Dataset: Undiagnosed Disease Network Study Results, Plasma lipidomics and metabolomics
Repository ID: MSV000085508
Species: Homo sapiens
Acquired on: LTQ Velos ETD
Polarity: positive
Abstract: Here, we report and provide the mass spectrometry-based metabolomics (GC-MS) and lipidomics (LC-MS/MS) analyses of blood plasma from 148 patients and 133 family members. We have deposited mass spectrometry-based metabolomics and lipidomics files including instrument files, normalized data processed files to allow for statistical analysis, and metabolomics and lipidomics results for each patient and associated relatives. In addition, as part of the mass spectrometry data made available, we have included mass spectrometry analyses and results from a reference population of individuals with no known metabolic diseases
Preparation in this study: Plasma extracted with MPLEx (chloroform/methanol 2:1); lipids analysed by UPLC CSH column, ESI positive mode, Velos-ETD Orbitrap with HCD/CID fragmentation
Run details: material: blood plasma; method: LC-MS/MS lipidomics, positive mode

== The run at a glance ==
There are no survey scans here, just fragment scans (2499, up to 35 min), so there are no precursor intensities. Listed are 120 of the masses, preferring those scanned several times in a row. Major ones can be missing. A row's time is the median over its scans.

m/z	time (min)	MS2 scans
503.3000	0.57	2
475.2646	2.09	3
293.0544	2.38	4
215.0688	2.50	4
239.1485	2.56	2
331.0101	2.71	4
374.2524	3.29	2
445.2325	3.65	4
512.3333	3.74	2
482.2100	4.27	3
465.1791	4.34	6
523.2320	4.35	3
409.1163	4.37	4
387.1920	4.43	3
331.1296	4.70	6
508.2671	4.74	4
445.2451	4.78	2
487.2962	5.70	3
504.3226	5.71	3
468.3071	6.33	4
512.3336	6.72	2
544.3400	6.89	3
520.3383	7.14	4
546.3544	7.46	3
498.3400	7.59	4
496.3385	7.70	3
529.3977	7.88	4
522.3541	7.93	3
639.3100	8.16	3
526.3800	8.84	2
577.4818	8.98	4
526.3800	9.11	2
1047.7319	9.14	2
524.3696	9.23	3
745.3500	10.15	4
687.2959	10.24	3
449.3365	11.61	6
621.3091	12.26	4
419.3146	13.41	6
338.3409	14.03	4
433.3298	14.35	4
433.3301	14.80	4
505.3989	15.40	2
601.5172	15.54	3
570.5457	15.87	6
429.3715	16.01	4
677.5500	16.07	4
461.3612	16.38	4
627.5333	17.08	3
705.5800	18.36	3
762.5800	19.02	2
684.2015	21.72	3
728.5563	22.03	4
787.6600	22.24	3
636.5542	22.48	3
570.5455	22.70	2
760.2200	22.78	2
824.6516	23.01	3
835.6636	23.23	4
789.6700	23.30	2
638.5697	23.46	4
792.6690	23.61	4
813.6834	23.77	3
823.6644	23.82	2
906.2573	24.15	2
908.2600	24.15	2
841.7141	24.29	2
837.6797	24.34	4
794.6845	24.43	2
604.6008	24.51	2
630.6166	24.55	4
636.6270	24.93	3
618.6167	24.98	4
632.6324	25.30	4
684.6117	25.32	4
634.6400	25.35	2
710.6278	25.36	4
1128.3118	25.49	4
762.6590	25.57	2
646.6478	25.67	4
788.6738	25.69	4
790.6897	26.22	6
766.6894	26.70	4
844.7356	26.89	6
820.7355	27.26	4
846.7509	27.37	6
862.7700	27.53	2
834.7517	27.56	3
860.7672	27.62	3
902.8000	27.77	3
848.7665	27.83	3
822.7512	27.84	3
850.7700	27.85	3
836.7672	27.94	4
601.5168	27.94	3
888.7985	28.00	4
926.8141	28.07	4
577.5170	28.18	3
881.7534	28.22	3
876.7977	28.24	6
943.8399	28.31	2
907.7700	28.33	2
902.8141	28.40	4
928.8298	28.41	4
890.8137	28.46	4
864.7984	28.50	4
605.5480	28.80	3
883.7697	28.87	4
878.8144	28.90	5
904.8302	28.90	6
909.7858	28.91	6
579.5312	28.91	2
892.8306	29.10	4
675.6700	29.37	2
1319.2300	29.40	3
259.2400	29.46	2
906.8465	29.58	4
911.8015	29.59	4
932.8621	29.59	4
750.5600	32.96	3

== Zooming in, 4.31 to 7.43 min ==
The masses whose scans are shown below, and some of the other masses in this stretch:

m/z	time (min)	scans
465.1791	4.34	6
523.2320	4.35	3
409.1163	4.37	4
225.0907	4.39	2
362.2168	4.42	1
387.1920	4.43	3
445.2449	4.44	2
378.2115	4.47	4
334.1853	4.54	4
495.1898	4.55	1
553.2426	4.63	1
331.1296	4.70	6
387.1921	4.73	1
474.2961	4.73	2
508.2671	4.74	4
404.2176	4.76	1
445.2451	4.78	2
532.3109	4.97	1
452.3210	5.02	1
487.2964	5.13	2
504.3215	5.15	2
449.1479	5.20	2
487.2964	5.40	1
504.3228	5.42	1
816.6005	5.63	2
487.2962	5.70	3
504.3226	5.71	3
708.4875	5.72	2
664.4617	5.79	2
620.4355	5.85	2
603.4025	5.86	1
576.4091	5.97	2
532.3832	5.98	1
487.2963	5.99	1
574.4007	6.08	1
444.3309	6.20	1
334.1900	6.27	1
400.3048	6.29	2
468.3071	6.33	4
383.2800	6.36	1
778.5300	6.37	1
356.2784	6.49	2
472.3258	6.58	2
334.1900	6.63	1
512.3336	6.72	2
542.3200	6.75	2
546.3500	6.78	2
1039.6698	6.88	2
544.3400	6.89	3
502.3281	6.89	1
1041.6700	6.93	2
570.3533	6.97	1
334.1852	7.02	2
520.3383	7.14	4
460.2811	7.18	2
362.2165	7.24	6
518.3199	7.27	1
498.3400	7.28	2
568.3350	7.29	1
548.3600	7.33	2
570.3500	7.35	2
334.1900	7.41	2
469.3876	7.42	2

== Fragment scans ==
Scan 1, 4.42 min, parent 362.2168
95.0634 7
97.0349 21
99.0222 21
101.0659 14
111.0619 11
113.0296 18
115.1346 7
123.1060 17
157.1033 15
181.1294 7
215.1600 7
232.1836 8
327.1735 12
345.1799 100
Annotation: Ion formula C17H32NO7+; adduct and structure open. This scan alone may not settle the call.

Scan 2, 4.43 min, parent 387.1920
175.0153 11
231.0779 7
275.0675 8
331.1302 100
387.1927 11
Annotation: Mass differences fit C4H8 to 331.1302. Tentative formulas, best first: C19H32O6P+, score 0.56; C24H28NaO3+, score 0.09. If right, neutral C19H31O6P, [M+H]+. If C19H32O6P+: assigned product ions: 331.1302 C15H24O6P+, 275.0675 C11H16O6P+, 231.0779 C10H16O4P+, 175.0153 C6H8O4P+.

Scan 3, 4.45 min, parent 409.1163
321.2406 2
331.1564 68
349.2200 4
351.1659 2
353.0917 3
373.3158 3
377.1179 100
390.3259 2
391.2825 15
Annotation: Reads as metal adduct ion. This scan alone may not settle the call. (p = 0.79)

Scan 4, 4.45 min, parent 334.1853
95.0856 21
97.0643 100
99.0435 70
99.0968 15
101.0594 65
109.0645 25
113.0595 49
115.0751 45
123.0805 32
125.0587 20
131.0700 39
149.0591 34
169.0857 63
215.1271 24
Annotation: Likely formula C15H24O7 ([M+NH4]+, ion C15H28NO7+). This scan alone may not settle the call. (p = 0.75).
Peak formulas, by exact mass:
95.0856 C7H11+
97.0643 C6H9O+
99.0435 C5H7O2+
101.0594 C5H9O2+
109.0645 C7H9O+
113.0595 C6H9O2+
115.0751 C6H11O2+
123.0805 C8H11O+
125.0587 C7H9O2+
131.0700 C6H11O3+
149.0591 C9H9O2+
169.0857 C9H13O3+ (loss of C6H15NO4)
215.1271 C11H19O4+ (loss of C4H9NO3)

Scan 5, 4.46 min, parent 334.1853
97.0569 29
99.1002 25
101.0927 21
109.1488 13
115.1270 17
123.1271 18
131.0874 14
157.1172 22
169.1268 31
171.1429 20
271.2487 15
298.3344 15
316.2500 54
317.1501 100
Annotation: Ion formula C15H28NO7+; adduct and structure open. This scan alone may not settle the call. Much of the strong signal is not assigned to this ion.

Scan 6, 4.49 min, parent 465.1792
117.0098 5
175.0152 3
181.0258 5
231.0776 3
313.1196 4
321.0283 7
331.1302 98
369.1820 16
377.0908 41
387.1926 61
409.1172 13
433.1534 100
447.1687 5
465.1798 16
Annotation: Mass differences fit CH4O to 433.1534, C4H8 to 409.1172. Tentative formulas, best first: C20H35O8P2+, score 0.57. If right, neutral C20H34O8P2, [M+H]+. If C20H35O8P2+: peaks explained: 447.1687 C20H33O7P2+, 433.1534 C19H31O7P2+, 409.1172 C16H27O8P2+, 377.0908 C15H23O7P2+, 369.1820 C19H30O5P+, 321.0283 C11H15O7P2+, 313.1196 C15H22O5P+, 181.0258 C5H10O5P+.

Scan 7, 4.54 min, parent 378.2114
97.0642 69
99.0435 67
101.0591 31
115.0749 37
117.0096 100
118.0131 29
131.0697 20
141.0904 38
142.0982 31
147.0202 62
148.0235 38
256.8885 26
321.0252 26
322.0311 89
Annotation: Unassigned.

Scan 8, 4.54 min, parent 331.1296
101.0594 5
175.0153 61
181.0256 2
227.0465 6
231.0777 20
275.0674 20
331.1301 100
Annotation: Tentative composition C15H24O6P+. (p = 0.50).
Chance of each structure for C15H23O6P [M+H]+:
CCCCOP(=O)(OCC1(CO)COC1)Oc1ccccc1 (in silico): 0.15
something else: 0.85
Peak formulas, by exact mass:
101.0594 C5H9O2+
175.0153 C6H8O4P+ (loss of C9H16O2)
227.0465 C10H12O4P+ (loss of C5H12O2)
231.0777 C10H16O4P+ (loss of C5H8O2)
275.0674 C11H16O6P+ (loss of C4H8)
331.1301 C15H24O6P+ (precursor)

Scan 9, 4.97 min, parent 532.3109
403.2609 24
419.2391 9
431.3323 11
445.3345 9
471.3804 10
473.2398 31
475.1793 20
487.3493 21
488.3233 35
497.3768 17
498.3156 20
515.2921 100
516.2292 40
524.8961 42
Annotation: Mass differences fit CO2 to 488.3233, C3H9N to 473.2398.

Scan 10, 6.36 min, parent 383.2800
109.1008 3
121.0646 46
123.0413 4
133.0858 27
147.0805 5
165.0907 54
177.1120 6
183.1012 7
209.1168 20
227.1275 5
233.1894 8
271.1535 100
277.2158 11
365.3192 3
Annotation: [M+H]+ of C22H38O5, probably Triton X-45(n=4), CC(C)(C)CC(C)(C)c1ccc(OCCOCCOCCOCCO)cc1. (p = 0.74). Class: Benzene and substituted derivatives.
Chance of each structure for C22H38O5 [M+H]+:
Triton X-45(n=4), CC(C)(C)CC(C)(C)c1ccc(OCCOCCOCCOCCO)cc1: 0.74
something else: 0.26
Peak formulas, by exact mass:
121.0646 C8H9O+
147.0805 C10H11O+
165.0907 C10H13O2+
183.1012 C10H15O3+
209.1168 C12H17O3+ (loss of C10H22O2)
227.1275 C12H19O4+ (loss of C10H20O)
233.1894 C16H25O+ (loss of C6H14O4)
271.1535 C14H23O5+ (loss of C8H16)
277.2158 C18H29O2+ (loss of C4H10O3)

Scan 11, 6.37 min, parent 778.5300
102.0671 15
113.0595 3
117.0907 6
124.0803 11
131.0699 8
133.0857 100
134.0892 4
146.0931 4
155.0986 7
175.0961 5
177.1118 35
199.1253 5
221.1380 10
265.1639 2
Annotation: Low-mass fragments fit 133.0857 C6H13O3+, 131.0699 C6H11O3+, 117.0907 C6H13O2+.

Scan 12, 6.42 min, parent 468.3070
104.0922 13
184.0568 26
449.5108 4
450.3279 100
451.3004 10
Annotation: Ion formula C22H47NO7P+; adduct and structure open. This scan alone may not settle the call. Much of the strong signal is not assigned to this ion.

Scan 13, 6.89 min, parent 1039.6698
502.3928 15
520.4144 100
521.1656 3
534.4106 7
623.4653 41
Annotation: Tentative composition C52H101N2O14P2+. This scan alone may not settle the call. Much of the strong signal is not assigned to this ion.

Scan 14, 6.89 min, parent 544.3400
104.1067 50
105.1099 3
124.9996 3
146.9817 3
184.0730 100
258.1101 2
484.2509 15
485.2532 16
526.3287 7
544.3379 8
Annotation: Likely the lipid LPC 20:4 (C28H50NO7P, [M+H]+). (p = 0.75).
Peak formulas, by exact mass:
104.1067 C5H14NO+
184.0730 C5H15NO4P+
526.3287 C28H49NO6P+ (loss of H2O)
544.3379 C28H51NO7P+ (precursor)

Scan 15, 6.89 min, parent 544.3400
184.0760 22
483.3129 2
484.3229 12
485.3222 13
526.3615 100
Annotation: Ion formula C28H51NO7P+; adduct and structure open. This scan alone may not settle the call. Much of the strong signal is not assigned to this ion.

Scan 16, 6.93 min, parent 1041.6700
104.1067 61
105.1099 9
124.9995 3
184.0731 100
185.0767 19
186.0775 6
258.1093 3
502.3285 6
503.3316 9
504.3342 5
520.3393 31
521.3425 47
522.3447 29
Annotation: Tentative composition C52H101N2O14P2+. The selected precursor is its M+2 isotope peak. (p = 0.52)

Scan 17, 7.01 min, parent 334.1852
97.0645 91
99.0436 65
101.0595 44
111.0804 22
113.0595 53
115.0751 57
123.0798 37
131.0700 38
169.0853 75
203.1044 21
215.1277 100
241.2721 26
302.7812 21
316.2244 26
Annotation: Likely formula C15H24O7 ([M+NH4]+, ion C15H28NO7+). This scan alone may not settle the call. (p = 0.75).
Peak formulas, by exact mass:
97.0645 C6H9O+
99.0436 C5H7O2+
101.0595 C5H9O2+
111.0804 C7H11O+
113.0595 C6H9O2+
115.0751 C6H11O2+
123.0798 C8H11O+
131.0700 C6H11O3+
169.0853 C9H13O3+ (loss of C6H15NO4)
215.1277 C11H19O4+ (loss of C4H9NO3)

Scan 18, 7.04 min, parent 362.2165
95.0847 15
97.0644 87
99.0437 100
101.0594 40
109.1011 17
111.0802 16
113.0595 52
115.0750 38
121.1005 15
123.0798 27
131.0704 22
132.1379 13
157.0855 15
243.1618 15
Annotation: Likely formula C17H28O7 ([M+NH4]+, ion C17H32NO7+). (p = 0.79).
Peak formulas, by exact mass:
95.0847 C7H11+
97.0644 C6H9O+
99.0437 C5H7O2+
101.0594 C5H9O2+
109.1011 C8H13+
111.0802 C7H11O+
113.0595 C6H9O2+
115.0750 C6H11O2+
121.1005 C9H13+
123.0798 C8H11O+
131.0704 C6H11O3+
157.0855 C8H13O3+
243.1618 C16H21NO+•

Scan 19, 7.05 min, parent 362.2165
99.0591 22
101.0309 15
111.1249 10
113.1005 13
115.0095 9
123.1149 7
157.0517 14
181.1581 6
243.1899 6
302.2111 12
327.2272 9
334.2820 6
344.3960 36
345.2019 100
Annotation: Ion formula C17H32NO7+; adduct and structure open. This scan alone may not settle the call.

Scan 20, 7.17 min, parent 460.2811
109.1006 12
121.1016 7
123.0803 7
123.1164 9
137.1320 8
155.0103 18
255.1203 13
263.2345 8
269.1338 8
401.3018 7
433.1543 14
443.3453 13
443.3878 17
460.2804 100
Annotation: Tentative composition C23H43NO6P+. This ion alone may not settle the call.

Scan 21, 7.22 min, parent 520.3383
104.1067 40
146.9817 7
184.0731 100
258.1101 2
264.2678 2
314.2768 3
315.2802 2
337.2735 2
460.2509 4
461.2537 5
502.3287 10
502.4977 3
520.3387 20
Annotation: Likely formula C26H50NO7P ([M+H]+, ion C26H51NO7P+). (p = 0.96). Class: Glycerophospholipids.
Peak formulas, by exact mass:
104.1067 C5H14NO+
184.0731 C5H15NO4P+
502.3287 C26H49NO6P+ (loss of H2O)
520.3387 C26H51NO7P+ (precursor)

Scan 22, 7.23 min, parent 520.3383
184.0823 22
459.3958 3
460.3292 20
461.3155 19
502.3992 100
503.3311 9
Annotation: Ion formula C26H51NO7P+; adduct and structure open. This scan alone may not settle the call. Much of the strong signal is not assigned to this ion.

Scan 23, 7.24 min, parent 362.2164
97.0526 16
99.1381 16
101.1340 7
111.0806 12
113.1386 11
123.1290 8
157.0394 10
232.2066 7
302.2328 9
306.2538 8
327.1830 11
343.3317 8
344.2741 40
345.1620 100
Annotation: Ion formula C17H32NO7+; adduct and structure open. This scan alone may not settle the call.

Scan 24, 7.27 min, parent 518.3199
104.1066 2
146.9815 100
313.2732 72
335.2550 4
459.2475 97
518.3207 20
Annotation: A weak lead: LPC 16:0, C24H50NO7P, [M+Na]+. (p = 0.64).
Peak formulas, by exact mass:
146.9815 C2H5NaO4P+
313.2732 C19H37O3+
459.2475 C21H41NaO7P+ (loss of C3H9N)
518.3207 C24H50NNaO7P+ (precursor)

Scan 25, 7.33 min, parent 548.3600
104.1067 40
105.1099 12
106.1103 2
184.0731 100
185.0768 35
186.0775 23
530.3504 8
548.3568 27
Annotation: A weak lead: LPC 20:3, C28H52NO7P, [M+H]+. The selected precursor is its M+2 isotope peak. (p = 0.61)

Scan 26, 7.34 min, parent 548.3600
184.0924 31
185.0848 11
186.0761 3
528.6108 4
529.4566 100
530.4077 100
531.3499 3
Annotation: Tentative composition C28H53NO7P+. The selected precursor is its M+2 isotope peak.

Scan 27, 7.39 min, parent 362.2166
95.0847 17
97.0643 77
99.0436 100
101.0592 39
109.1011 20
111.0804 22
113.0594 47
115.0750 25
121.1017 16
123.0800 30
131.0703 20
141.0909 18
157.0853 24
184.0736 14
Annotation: Likely formula C17H28O7 ([M+NH4]+, ion C17H32NO7+). (p = 0.80).
Peak formulas, by exact mass:
95.0847 C7H11+
97.0643 C6H9O+
99.0436 C5H7O2+
101.0592 C5H9O2+
109.1011 C8H13+
111.0804 C7H11O+
113.0594 C6H9O2+
115.0750 C6H11O2+
121.1017 C9H13+
123.0800 C8H11O+
131.0703 C6H11O3+
141.0909 C8H13O2+
157.0853 C8H13O3+

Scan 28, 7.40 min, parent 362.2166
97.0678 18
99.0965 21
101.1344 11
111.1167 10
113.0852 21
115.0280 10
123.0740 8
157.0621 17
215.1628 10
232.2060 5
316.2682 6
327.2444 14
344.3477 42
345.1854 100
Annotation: Ion formula C17H32NO7+; adduct and structure open. This scan alone may not settle the call.

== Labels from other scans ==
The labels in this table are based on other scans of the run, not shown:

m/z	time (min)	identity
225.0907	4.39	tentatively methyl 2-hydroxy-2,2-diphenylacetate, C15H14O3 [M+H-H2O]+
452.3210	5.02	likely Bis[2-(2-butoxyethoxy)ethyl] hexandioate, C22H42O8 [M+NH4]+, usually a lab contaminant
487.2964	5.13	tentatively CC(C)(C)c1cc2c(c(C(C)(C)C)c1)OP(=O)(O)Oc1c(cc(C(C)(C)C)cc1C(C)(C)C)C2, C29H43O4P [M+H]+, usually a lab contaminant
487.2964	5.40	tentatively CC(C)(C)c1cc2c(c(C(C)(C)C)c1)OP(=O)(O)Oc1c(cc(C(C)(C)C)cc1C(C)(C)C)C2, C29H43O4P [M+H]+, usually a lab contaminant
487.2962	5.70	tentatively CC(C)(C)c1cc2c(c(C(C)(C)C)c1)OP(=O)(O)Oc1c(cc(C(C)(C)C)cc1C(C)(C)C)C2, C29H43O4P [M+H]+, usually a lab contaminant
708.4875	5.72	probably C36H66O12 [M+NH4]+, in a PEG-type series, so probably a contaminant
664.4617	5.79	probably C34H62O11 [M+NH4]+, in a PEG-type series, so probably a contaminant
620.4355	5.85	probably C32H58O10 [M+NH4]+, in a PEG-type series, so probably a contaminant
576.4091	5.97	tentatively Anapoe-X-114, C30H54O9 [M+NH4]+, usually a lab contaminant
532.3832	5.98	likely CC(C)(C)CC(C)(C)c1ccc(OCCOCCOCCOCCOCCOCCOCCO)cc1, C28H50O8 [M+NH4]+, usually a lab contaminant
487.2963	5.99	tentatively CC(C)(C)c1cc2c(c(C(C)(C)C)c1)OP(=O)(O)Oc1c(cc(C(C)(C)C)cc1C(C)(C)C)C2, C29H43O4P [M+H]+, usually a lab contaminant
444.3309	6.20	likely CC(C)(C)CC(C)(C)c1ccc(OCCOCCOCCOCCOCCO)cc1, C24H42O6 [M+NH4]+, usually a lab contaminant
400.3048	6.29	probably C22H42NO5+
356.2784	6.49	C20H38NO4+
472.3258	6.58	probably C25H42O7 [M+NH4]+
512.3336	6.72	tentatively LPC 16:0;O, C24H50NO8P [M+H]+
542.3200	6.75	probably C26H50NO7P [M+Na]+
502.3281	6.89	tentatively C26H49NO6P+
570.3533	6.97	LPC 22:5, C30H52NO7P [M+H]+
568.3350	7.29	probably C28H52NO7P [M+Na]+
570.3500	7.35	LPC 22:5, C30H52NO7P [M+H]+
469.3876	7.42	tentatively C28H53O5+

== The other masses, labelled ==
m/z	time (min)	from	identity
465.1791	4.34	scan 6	unknown
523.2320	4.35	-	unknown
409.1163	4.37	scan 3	probably a metal adduct ion
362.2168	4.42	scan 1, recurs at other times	probably C17H32NO7+ (perhaps background, or a peak's tail)
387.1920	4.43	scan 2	unknown
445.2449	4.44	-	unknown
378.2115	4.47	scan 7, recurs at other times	unknown (perhaps background, or a peak's tail)
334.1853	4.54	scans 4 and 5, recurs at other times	probably C15H24O7 [M+NH4]+ (perhaps background, or a peak's tail)
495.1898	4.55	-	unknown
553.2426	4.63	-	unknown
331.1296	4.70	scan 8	tentatively C15H24O6P+
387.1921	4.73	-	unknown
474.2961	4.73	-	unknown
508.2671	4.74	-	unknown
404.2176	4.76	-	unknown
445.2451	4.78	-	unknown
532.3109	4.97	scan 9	unknown
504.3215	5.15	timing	probably [M+NH4]+ of the molecule that gives 487.2964 (C29H43O4P), usually a lab contaminant
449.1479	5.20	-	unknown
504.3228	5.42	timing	probably [M+NH4]+ of the molecule that gives 487.2964 (C29H43O4P), usually a lab contaminant
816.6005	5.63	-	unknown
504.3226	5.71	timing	probably [M+NH4]+ of the molecule that gives 487.2962 (C29H43O4P), usually a lab contaminant
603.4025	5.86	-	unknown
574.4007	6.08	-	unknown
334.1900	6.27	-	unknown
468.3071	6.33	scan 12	probably C22H47NO7P+ (the spectrum may be mixed)
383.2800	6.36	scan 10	likely Triton X-45(n=4), C22H38O5 [M+H]+, usually a lab contaminant
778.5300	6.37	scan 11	unknown
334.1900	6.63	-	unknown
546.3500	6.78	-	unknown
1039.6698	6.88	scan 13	tentatively C52H101N2O14P2+ (the spectrum may be mixed)
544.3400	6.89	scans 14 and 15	likely LPC 20:4, C28H50NO7P [M+H]+
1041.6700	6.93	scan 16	perhaps an isotope peak of C52H101N2O14P2+
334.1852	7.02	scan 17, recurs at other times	probably C15H24O7 [M+NH4]+ (perhaps background, or a peak's tail)
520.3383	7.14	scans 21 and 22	probably C26H50NO7P [M+H]+
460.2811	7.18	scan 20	tentatively C23H43NO6P+
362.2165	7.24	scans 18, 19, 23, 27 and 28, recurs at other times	probably C17H28O7 [M+NH4]+ (perhaps background, or a peak's tail)
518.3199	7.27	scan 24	tentatively LPC 16:0, C24H50NO7P [M+Na]+
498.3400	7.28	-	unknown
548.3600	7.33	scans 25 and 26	perhaps an isotope peak of C28H53NO7P+
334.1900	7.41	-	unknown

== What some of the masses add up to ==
- At 5.13 min, 2 masses probably come from one molecule, tentatively CC(C)(C)c1cc2c(c(C(C)(C)C)c1)OP(=O)(O)Oc1c(cc(C(C)(C)C)cc1C(C)(C)C)C2 (C29H43O4P), usually a lab contaminant: 487.2964 [M+H]+ and 504.3215 [M+NH4]+.
- At 5.40 min, 2 masses probably come from one molecule, tentatively CC(C)(C)c1cc2c(c(C(C)(C)C)c1)OP(=O)(O)Oc1c(cc(C(C)(C)C)cc1C(C)(C)C)C2 (C29H43O4P), usually a lab contaminant: 487.2964 [M+H]+ and 504.3228 [M+NH4]+.
- At 5.70 min, 2 masses probably come from one molecule, tentatively CC(C)(C)c1cc2c(c(C(C)(C)C)c1)OP(=O)(O)Oc1c(cc(C(C)(C)C)cc1C(C)(C)C)C2 (C29H43O4P), usually a lab contaminant: 487.2962 [M+H]+ and 504.3226 [M+NH4]+.